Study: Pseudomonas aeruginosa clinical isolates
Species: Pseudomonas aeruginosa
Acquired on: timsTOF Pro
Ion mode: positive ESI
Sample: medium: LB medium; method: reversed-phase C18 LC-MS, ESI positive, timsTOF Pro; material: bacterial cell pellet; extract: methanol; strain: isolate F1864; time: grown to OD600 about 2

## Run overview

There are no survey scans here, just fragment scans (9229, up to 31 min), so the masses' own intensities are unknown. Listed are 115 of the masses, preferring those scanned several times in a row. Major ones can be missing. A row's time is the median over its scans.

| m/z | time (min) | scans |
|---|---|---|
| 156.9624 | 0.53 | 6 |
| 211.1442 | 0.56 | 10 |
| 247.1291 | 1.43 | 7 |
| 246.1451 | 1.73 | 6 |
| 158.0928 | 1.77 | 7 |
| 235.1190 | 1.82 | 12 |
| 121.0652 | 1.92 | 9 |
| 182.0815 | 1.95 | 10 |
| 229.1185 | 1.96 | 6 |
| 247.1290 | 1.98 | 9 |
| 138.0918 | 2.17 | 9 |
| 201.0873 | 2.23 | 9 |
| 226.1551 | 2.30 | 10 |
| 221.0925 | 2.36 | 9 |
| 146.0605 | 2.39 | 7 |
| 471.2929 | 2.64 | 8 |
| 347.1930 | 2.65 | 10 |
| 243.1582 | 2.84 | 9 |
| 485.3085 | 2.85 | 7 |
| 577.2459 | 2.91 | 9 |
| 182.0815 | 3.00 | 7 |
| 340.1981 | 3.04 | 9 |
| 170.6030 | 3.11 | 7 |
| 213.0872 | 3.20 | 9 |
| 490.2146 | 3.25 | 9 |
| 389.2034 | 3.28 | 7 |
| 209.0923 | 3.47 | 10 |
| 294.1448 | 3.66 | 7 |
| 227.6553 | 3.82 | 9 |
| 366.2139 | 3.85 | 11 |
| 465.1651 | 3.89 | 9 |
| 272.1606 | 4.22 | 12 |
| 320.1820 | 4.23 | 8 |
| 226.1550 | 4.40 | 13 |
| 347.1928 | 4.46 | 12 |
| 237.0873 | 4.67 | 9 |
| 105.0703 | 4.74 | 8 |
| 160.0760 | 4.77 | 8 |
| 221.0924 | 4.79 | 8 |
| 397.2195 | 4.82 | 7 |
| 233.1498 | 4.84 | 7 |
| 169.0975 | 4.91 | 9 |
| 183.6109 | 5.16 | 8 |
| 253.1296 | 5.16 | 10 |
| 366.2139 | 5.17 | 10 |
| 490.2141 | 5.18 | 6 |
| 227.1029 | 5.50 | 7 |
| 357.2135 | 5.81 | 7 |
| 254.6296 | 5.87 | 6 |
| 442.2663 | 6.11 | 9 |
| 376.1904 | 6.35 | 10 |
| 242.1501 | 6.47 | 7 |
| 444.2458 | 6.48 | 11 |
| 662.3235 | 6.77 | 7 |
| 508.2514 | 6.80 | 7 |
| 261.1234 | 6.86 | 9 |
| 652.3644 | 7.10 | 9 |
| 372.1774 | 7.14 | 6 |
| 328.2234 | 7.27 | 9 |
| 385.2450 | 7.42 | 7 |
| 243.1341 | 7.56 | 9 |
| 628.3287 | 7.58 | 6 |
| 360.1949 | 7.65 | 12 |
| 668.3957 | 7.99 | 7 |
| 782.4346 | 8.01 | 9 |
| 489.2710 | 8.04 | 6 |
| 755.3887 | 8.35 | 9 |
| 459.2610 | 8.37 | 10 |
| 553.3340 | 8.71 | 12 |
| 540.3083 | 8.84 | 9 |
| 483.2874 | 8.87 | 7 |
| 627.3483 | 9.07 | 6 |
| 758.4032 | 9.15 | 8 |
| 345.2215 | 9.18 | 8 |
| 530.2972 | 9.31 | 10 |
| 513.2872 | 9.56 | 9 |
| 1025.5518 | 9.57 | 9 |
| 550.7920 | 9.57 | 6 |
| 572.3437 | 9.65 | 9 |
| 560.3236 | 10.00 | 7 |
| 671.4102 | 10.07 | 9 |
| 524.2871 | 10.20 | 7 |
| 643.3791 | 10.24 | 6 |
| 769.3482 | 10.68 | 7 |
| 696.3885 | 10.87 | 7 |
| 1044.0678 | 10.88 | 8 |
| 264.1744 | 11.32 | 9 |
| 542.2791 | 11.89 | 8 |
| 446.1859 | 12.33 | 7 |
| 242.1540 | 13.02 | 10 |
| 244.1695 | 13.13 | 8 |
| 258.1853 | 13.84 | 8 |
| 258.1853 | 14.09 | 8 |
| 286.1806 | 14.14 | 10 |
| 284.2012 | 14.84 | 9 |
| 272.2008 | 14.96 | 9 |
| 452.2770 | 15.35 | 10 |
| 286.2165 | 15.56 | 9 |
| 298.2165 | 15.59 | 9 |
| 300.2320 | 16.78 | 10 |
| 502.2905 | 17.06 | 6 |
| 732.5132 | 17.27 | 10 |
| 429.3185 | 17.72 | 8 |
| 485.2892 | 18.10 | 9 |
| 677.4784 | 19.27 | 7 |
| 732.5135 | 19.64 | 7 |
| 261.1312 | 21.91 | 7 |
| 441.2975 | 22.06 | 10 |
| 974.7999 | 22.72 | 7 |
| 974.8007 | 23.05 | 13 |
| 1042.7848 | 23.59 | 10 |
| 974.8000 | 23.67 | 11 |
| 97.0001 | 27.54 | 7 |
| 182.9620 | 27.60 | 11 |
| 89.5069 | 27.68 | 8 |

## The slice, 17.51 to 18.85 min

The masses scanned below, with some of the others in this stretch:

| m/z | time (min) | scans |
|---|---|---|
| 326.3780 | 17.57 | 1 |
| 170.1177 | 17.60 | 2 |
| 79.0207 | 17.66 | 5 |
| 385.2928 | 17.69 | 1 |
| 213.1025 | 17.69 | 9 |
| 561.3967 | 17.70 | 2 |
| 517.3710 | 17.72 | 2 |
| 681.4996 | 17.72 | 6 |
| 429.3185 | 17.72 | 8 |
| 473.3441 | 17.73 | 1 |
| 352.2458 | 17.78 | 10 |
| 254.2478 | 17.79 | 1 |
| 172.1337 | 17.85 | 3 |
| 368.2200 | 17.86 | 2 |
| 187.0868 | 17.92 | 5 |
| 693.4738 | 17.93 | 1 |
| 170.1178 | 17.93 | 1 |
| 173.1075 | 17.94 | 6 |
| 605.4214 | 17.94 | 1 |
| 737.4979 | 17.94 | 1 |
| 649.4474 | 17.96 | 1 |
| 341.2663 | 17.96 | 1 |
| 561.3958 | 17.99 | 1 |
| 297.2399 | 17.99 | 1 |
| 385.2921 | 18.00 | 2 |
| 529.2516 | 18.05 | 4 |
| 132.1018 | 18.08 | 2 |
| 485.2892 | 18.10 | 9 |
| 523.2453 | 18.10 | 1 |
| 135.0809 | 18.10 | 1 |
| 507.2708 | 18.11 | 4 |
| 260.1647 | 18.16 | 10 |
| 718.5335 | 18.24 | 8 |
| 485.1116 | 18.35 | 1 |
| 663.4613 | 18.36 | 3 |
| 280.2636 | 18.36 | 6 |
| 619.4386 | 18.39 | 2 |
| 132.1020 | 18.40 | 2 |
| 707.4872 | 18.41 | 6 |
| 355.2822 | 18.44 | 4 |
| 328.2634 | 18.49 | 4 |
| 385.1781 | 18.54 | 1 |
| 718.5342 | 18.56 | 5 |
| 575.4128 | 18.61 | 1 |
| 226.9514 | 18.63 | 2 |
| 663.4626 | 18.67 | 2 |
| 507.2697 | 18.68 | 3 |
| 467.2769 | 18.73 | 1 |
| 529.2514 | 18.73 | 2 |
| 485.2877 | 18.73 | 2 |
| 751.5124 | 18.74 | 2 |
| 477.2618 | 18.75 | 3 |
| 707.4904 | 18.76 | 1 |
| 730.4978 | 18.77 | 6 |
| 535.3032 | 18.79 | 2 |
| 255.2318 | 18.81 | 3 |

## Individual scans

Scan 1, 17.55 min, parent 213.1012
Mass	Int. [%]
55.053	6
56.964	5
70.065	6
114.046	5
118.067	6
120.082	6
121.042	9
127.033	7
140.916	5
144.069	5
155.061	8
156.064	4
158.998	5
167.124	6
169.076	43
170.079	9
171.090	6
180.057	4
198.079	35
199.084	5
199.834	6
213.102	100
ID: [M+H]+ of C13H12N2O, probably Harmine, COc1ccc2c(c1)[nH]c1c(C)nccc12. Likely class: Harmala alkaloids. This scan alone may not settle the call.
Candidates for C13H12N2O [M+H]+, with the chance of each:
  Harmine, COc1ccc2c(c1)[nH]c1c(C)nccc12 0.78
  something else 0.22
Fragment ions:
  213.102 C13H13N2O+ precursor
  198.079 C12H10N2O+•
  169.076 C11H9N2+ loss of C2H4O
  155.061 C10H7N2+ loss of C3H6O
  144.069 C9H8N2+•
  114.046 C9H6+•
  70.065 C4H8N+

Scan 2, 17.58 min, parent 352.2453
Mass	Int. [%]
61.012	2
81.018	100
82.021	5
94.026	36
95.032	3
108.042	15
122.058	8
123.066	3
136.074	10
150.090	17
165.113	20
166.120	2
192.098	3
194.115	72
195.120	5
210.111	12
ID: Likely formula C18H35NO4 ([M+Na]+, ion C18H35NNaO4+).
Candidates for C18H35NO4 [M+Na]+, with the chance of each:
  CCCCCCCCC1OOC(CCCCCCCC(N)=O)O1 (in silico) 0.19
  something else 0.81
Fragment ions:
  210.111 C9H17NNaO3+
  194.115 C9H17NNaO2+
  165.113 C7H17O4+
  150.090 C7H13NNaO+
  136.074 C6H11NNaO+
  122.058 C5H9NNaO+
  108.042 C4H7NNaO+
  94.026 C3H5NNaO+

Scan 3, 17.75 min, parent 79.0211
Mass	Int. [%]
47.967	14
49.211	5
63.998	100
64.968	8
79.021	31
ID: Tentatively Dimethyl sulfoxide, C[S+](C)[O-] or a related isomer (C2H6OS, [M+H]+).
Candidates for C2H6OS [M+H]+, with the chance of each:
  Dimethyl sulfoxide, C[S+](C)[O-] 0.43
  2-Mercaptoethanol, OCCS 0.12
  something else 0.45

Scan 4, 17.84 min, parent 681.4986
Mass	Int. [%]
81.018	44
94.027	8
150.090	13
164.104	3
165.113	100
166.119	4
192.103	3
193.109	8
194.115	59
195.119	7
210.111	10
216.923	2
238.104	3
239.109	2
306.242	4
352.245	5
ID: Best ion formula, uncertain: C36H70N2NaO8+. This ion alone may not settle the call.
Fragment ions:
  352.245 C18H35NNaO4+
  306.242 C17H33NNaO2+
  210.111 C9H17NNaO3+
  194.115 C9H17NNaO2+
  165.113 C7H17O4+
  150.090 C7H13NNaO+
  94.027 C3H5NNaO+

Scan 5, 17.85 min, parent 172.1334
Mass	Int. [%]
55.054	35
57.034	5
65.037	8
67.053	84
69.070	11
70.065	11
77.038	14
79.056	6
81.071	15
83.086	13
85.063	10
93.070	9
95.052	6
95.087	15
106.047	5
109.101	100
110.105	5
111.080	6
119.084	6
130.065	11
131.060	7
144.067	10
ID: Likely formula C9H17NO2 ([M+H]+, ion C9H18NO2+). This scan alone may not settle the call.
Candidates for C9H17NO2 [M+H]+, with the chance of each:
  9-oxononanamide, NC(=O)CCCCCCCC=O 0.19
  something else 0.81
Fragment ions:
  111.080 C7H11O+ loss of C2H7NO
  109.101 C8H13+ loss of CH5NO2
  93.070 C7H9+
  83.086 C6H11+ loss of C3H7NO2
  81.071 C6H9+ loss of C3H9NO2
  77.038 C6H5+
  70.065 C4H8N+
  69.070 C5H9+
  67.053 C5H7+
  57.034 C3H5O+
  55.054 C4H7+

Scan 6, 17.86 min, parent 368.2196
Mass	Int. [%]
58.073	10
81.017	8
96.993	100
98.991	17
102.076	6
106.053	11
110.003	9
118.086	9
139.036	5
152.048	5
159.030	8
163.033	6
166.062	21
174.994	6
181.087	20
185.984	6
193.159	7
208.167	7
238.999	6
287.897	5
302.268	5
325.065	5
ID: Best ion formula, uncertain: C21H31NNaO3+. This ion alone may not settle the call.
Fragment ions:
  208.167 C11H23NNaO+
  193.159 C13H21O+
  181.087 C10H13O3+
  166.062 C10H9NNa+
  152.048 C9H7NNa+
  139.036 C5H8NaO3+
  118.086 C5H12NO2+
  96.993 C4HO3+

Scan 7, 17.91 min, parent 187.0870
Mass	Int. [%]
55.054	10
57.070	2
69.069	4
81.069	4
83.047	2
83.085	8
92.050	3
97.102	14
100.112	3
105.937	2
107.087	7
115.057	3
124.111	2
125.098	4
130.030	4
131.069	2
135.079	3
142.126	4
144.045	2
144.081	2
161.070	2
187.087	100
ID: Best ion formula, uncertain: C11H11N2O+. This scan alone may not settle the call.

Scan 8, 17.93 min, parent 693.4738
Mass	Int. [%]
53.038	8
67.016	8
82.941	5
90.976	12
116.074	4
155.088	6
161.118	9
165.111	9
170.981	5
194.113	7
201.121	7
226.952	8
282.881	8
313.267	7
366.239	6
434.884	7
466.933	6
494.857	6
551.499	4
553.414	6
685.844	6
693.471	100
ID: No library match. Formula: undetermined. By mass alone: 161.118 C8H17O3+, 53.038 C4H5+.

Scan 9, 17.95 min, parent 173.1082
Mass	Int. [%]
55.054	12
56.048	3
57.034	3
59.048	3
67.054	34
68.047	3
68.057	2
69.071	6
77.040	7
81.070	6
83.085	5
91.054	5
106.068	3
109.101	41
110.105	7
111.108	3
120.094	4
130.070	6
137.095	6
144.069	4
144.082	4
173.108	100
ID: Ion formula C11H13N2+; adduct and structure open.

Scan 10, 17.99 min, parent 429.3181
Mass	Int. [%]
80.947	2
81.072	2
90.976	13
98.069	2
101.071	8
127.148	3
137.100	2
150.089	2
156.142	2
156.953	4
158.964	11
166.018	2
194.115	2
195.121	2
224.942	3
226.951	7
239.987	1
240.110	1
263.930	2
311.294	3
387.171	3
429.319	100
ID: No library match. Formula: undetermined. By mass alone: 127.148 C9H19+, 101.071 C4H9N2O+.

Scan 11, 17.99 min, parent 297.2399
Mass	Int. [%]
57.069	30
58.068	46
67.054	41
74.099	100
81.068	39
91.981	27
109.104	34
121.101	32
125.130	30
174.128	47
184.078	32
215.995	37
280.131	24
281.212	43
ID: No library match. Formula: undetermined. By mass alone: 67.054 C5H7+.

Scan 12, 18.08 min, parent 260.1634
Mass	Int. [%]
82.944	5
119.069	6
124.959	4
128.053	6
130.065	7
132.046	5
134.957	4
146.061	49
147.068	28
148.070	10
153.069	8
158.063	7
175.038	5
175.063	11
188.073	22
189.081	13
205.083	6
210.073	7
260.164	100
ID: [M+H]+ of C16H21NO2; best candidate, uncertain: 2-heptyl-3-hydroxy-4(1H)-Quinolone, CCCCCCCc1nc2ccccc2c(O)c1O. This scan alone may not settle the call.
Candidates for C16H21NO2 [M+H]+, with the chance of each:
  2-heptyl-3-hydroxy-4(1H)-Quinolone, CCCCCCCc1nc2ccccc2c(O)c1O 0.52
  something else 0.48
Fragment ions:
  260.164 C16H22NO2+ precursor
  175.063 C10H9NO2+•
  147.068 C9H9NO+•
  146.061 C9H8NO+
  132.046 C8H6NO+
  130.065 C9H8N+

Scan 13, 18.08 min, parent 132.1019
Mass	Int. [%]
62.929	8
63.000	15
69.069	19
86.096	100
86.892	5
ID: Likely formula C6H13NO2 ([M+H]+, ion C6H14NO2+). Likely class: Carboxylic acids and derivatives.
Fragment ions:
  86.096 C5H12N+ loss of CH2O2

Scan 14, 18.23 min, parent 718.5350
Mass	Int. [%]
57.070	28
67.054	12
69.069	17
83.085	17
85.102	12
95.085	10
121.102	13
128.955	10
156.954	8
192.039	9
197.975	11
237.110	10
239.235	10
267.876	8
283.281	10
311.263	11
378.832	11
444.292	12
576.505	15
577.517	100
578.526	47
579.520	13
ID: phosphatidylethanolamine; PE 34:1; C39H76NO8P; [M+H]+. Only the total of carbons and double bonds is known.
Fragment ions:
  578.526 C33H73NO4P+
  311.263 C22H33N+•
  156.954 CH2O7P+
  121.102 C9H13+
  85.102 C6H13+
  83.085 C6H11+
  67.054 C5H7+
  57.070 C4H9+

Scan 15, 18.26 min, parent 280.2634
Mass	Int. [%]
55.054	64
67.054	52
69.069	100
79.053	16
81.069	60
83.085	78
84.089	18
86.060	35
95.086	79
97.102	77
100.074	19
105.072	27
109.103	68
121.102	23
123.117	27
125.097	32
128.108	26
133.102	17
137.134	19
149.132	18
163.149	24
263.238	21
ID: Ion formula C18H34NO+; adduct and structure open.
Fragment ions:
  263.238 C18H31O+ loss of NH3
  163.149 C12H19+
  149.132 C11H17+
  128.108 C7H14NO+
  125.097 C8H13O+
  123.117 C9H15+
  121.102 C9H13+
  97.102 C7H13+
  95.086 C7H11+
  86.060 C4H8NO+
  83.085 C6H11+
  81.069 C6H9+
  79.053 C6H7+
  69.069 C5H9+
  67.054 C5H7+
  55.054 C4H7+

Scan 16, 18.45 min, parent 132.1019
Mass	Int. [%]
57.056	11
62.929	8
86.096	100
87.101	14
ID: Likely formula C6H13NO2 ([M+H]+, ion C6H14NO2+). Likely class: Carboxylic acids and derivatives.
Candidates for C6H13NO2 [M+H]+, with the chance of each:
  Leucine, CC(C)CC(N)C(=O)O 0.34
  Isoleucine, CCC(C)C(N)C(=O)O 0.03
  something else 0.63
Fragment ions:
  86.096 C5H12N+ loss of CH2O2

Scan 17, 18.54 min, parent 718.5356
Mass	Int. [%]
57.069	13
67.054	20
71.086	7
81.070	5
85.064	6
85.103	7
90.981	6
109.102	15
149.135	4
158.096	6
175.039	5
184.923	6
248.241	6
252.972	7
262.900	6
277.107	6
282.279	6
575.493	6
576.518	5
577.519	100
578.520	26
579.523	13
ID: Level 3: PE 34:1 | C39H76NO8P | [M+H]+.
Fragment ions:
  577.519 C37H69O4+
  282.279 C18H36NO+
  277.107 C15H17O5+
  175.039 C10H7O3+
  158.096 C11H12N+
  109.102 C8H13+
  85.064 C5H9O+
  81.070 C6H9+
  71.086 C5H11+
  67.054 C5H7+
  57.069 C4H9+

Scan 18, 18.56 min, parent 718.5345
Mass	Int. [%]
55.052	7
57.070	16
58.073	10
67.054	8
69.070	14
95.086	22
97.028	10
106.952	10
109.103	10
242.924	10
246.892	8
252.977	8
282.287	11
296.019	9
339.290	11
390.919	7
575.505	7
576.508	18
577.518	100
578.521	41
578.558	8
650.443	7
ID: Lipid: PE 34:1 (C39H76NO8P, [M+H]+).
Fragment ions:
  577.518 C37H69O4+
  575.505 C37H67O4+
  339.290 C21H39O3+
  97.028 C5H5O2+
  95.086 C7H11+
  69.070 C5H9+
  67.054 C5H7+
  57.070 C4H9+

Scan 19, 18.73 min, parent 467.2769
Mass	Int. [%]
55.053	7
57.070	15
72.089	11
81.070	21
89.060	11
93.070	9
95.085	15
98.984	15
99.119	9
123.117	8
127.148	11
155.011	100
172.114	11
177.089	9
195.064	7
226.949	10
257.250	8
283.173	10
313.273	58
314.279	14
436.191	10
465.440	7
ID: Best ion formula, uncertain: C22H44O8P+. Likely class: Glycerophospholipids.
Fragment ions:
  313.273 C19H37O3+
  155.011 C3H8O5P+
  127.148 C9H19+
  123.117 C9H15+
  98.984 H4O4P+
  95.085 C7H11+
  93.070 C7H9+
  89.060 C4H9O2+
  81.070 C6H9+
  57.070 C4H9+

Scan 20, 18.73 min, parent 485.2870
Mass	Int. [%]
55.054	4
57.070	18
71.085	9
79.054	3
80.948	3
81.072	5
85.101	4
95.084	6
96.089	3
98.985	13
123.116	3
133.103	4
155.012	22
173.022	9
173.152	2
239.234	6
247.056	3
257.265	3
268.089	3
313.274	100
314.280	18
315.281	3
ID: Likely the lipid LPG 16:0 (C22H45O9P, [M+H]+).
Fragment ions:
  313.274 C19H37O3+
  173.022 C3H10O6P+
  98.985 H4O4P+
  85.101 C6H13+
  71.085 C5H11+
  57.070 C4H9+

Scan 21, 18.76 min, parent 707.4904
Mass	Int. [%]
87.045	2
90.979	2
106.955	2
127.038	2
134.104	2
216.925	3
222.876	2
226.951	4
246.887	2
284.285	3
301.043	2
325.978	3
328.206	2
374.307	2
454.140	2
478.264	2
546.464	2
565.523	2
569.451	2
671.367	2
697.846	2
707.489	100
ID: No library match. Formula: undetermined. By mass alone: 87.045 C4H7O2+.

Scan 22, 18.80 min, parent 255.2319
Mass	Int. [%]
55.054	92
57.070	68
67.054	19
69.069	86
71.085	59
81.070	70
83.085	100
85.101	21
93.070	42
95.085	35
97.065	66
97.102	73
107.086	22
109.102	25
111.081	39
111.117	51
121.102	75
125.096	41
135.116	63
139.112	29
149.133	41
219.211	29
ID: Ion formula C16H31O2+; adduct and structure open. Likely class: Fatty Acyls.
Fragment ions:
  219.211 C16H27+ loss of 2 H2O
  139.112 C9H15O+
  135.116 C10H15+
  125.096 C8H13O+
  121.102 C9H13+
  111.117 C8H15+
  111.081 C7H11O+
  109.102 C8H13+
  107.086 C8H11+
  97.102 C7H13+
  97.065 C6H9O+
  95.085 C7H11+
  93.070 C7H9+
  85.101 C6H13+
  83.085 C6H11+
  81.070 C6H9+
  71.085 C5H11+
  69.069 C5H9+
  67.054 C5H7+
  57.070 C4H9+
  55.054 C4H7+

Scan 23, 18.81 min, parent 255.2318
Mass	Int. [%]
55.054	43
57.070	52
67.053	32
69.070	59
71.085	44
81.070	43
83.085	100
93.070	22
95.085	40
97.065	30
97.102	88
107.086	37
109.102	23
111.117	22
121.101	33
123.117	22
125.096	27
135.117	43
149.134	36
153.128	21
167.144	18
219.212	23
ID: Ion formula C16H31O2+; adduct and structure open. Likely class: Fatty Acyls.
Fragment ions:
  219.212 C16H27+ loss of 2 H2O
  167.144 C11H19O+ loss of C5H12O
  153.128 C10H17O+
  135.117 C10H15+
  125.096 C8H13O+
  123.117 C9H15+
  121.101 C9H13+
  111.117 C8H15+
  109.102 C8H13+
  107.086 C8H11+
  97.102 C7H13+
  97.065 C6H9O+
  95.085 C7H11+
  93.070 C7H9+
  83.085 C6H11+
  81.070 C6H9+
  71.085 C5H11+
  69.070 C5H9+
  67.053 C5H7+
  57.070 C4H9+
  55.054 C4H7+

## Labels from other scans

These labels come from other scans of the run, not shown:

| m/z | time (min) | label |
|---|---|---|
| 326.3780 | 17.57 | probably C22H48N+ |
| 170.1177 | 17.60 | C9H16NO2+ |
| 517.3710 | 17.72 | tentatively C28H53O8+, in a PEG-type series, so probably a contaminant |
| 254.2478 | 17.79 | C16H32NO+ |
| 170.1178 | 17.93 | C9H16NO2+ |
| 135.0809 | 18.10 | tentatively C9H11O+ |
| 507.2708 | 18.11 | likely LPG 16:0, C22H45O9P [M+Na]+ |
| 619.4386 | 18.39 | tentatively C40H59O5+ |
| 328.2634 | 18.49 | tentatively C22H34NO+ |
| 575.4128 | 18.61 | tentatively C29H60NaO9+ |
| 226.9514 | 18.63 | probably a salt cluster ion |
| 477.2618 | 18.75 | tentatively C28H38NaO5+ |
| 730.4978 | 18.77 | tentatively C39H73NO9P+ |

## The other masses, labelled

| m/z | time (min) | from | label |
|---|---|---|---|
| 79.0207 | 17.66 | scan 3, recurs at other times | tentatively Dimethyl sulfoxide or an isomer, C2H6OS [M+H]+, usually a lab contaminant (perhaps background, or a peak's tail) |
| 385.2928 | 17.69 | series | probably a PEG-type polymer or detergent, one of a series 44.026 Da apart in neutral mass |
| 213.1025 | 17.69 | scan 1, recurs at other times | likely Harmine, C13H12N2O [M+H]+ (perhaps background, or a peak's tail) |
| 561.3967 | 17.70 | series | probably a PEG-type polymer or detergent, one of a series 44.026 Da apart in neutral mass |
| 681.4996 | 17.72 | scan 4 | tentatively C36H70N2NaO8+ |
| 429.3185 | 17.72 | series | probably a PEG-type polymer or detergent, one of a series 44.026 Da apart in neutral mass |
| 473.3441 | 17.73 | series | probably a PEG-type polymer or detergent, one of a series 44.026 Da apart in neutral mass |
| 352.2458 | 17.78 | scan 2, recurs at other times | probably C18H35NO4 [M+Na]+ (perhaps background, or a peak's tail) |
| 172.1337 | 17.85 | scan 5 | probably C9H17NO2 [M+H]+ |
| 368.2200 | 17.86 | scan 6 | tentatively C21H31NNaO3+ |
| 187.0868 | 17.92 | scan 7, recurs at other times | tentatively C11H11N2O+ (perhaps background, or a peak's tail) |
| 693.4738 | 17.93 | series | probably a PEG-type polymer or detergent, one of a series 44.026 Da apart in neutral mass |
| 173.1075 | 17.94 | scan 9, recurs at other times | probably C11H13N2+ (perhaps background, or a peak's tail) |
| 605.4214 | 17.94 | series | probably a PEG-type polymer or detergent, one of a series 44.026 Da apart in neutral mass |
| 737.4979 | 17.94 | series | probably a PEG-type polymer or detergent, one of a series 44.026 Da apart in neutral mass |
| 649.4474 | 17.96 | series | probably a PEG-type polymer or detergent, one of a series 44.026 Da apart in neutral mass |
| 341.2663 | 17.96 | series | probably a PEG-type polymer or detergent, one of a series 44.026 Da apart in neutral mass |
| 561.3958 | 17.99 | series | probably a PEG-type polymer or detergent, one of a series 44.026 Da apart in neutral mass |
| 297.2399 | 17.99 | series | probably a PEG-type polymer or detergent, one of a series 44.026 Da apart in neutral mass |
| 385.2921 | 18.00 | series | probably a PEG-type polymer or detergent, one of a series 44.026 Da apart in neutral mass |
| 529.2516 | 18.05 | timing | probably [M+2Na-H]+ of the molecule that gives 507.2708 (likely LPG 16:0) |
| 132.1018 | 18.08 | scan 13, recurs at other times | probably C6H13NO2 [M+H]+ (perhaps background, or a peak's tail) |
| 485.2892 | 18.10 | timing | probably [M+H]+ of the molecule that gives 507.2708 (likely LPG 16:0) |
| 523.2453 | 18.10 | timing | probably [M+K]+ of the molecule that gives 507.2708 (likely LPG 16:0) |
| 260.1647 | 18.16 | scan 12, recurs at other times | tentatively 2-heptyl-3-hydroxy-4(1H)-Quinolone, C16H21NO2 [M+H]+ (perhaps background, or a peak's tail) |
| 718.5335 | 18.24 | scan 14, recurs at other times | PE 34:1, C39H76NO8P [M+H]+ (perhaps background, or a peak's tail) |
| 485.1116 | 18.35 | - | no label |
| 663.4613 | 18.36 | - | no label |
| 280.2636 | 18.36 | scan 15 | C18H34NO+ |
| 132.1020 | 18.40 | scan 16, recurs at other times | probably C6H13NO2 [M+H]+ (perhaps background, or a peak's tail) |
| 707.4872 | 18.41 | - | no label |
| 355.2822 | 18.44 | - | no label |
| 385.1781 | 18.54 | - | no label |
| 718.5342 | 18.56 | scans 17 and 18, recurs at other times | PE 34:1, C39H76NO8P [M+H]+ (perhaps background, or a peak's tail) |
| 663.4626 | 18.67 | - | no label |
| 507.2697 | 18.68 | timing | probably [M+Na]+ of the molecule that gives 485.2877 (likely LPG 16:0) |
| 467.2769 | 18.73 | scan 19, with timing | probably [M+H-H2O]+ of the molecule that gives 485.2877 (likely LPG 16:0) |
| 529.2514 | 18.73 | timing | probably [M+2Na-H]+ of the molecule that gives 485.2877 (likely LPG 16:0) |
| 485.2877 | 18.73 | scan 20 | likely LPG 16:0, C22H45O9P [M+H]+ |
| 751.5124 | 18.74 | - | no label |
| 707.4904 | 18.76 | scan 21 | no label |
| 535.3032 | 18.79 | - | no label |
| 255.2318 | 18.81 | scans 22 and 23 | C16H31O2+ |

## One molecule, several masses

- At 18.11 min, 4 masses probably come from one molecule, likely LPG 16:0 (C22H45O9P): 507.2708 [M+Na]+, 485.2892 [M+H]+, 523.2453 [M+K]+ and 529.2516 [M+2Na-H]+.
- At 18.73 min, 4 masses probably come from one molecule, likely LPG 16:0 (C22H45O9P): 485.2877 [M+H]+, 507.2697 [M+Na]+, 467.2769 [M+H-H2O]+ and 529.2514 [M+2Na-H]+.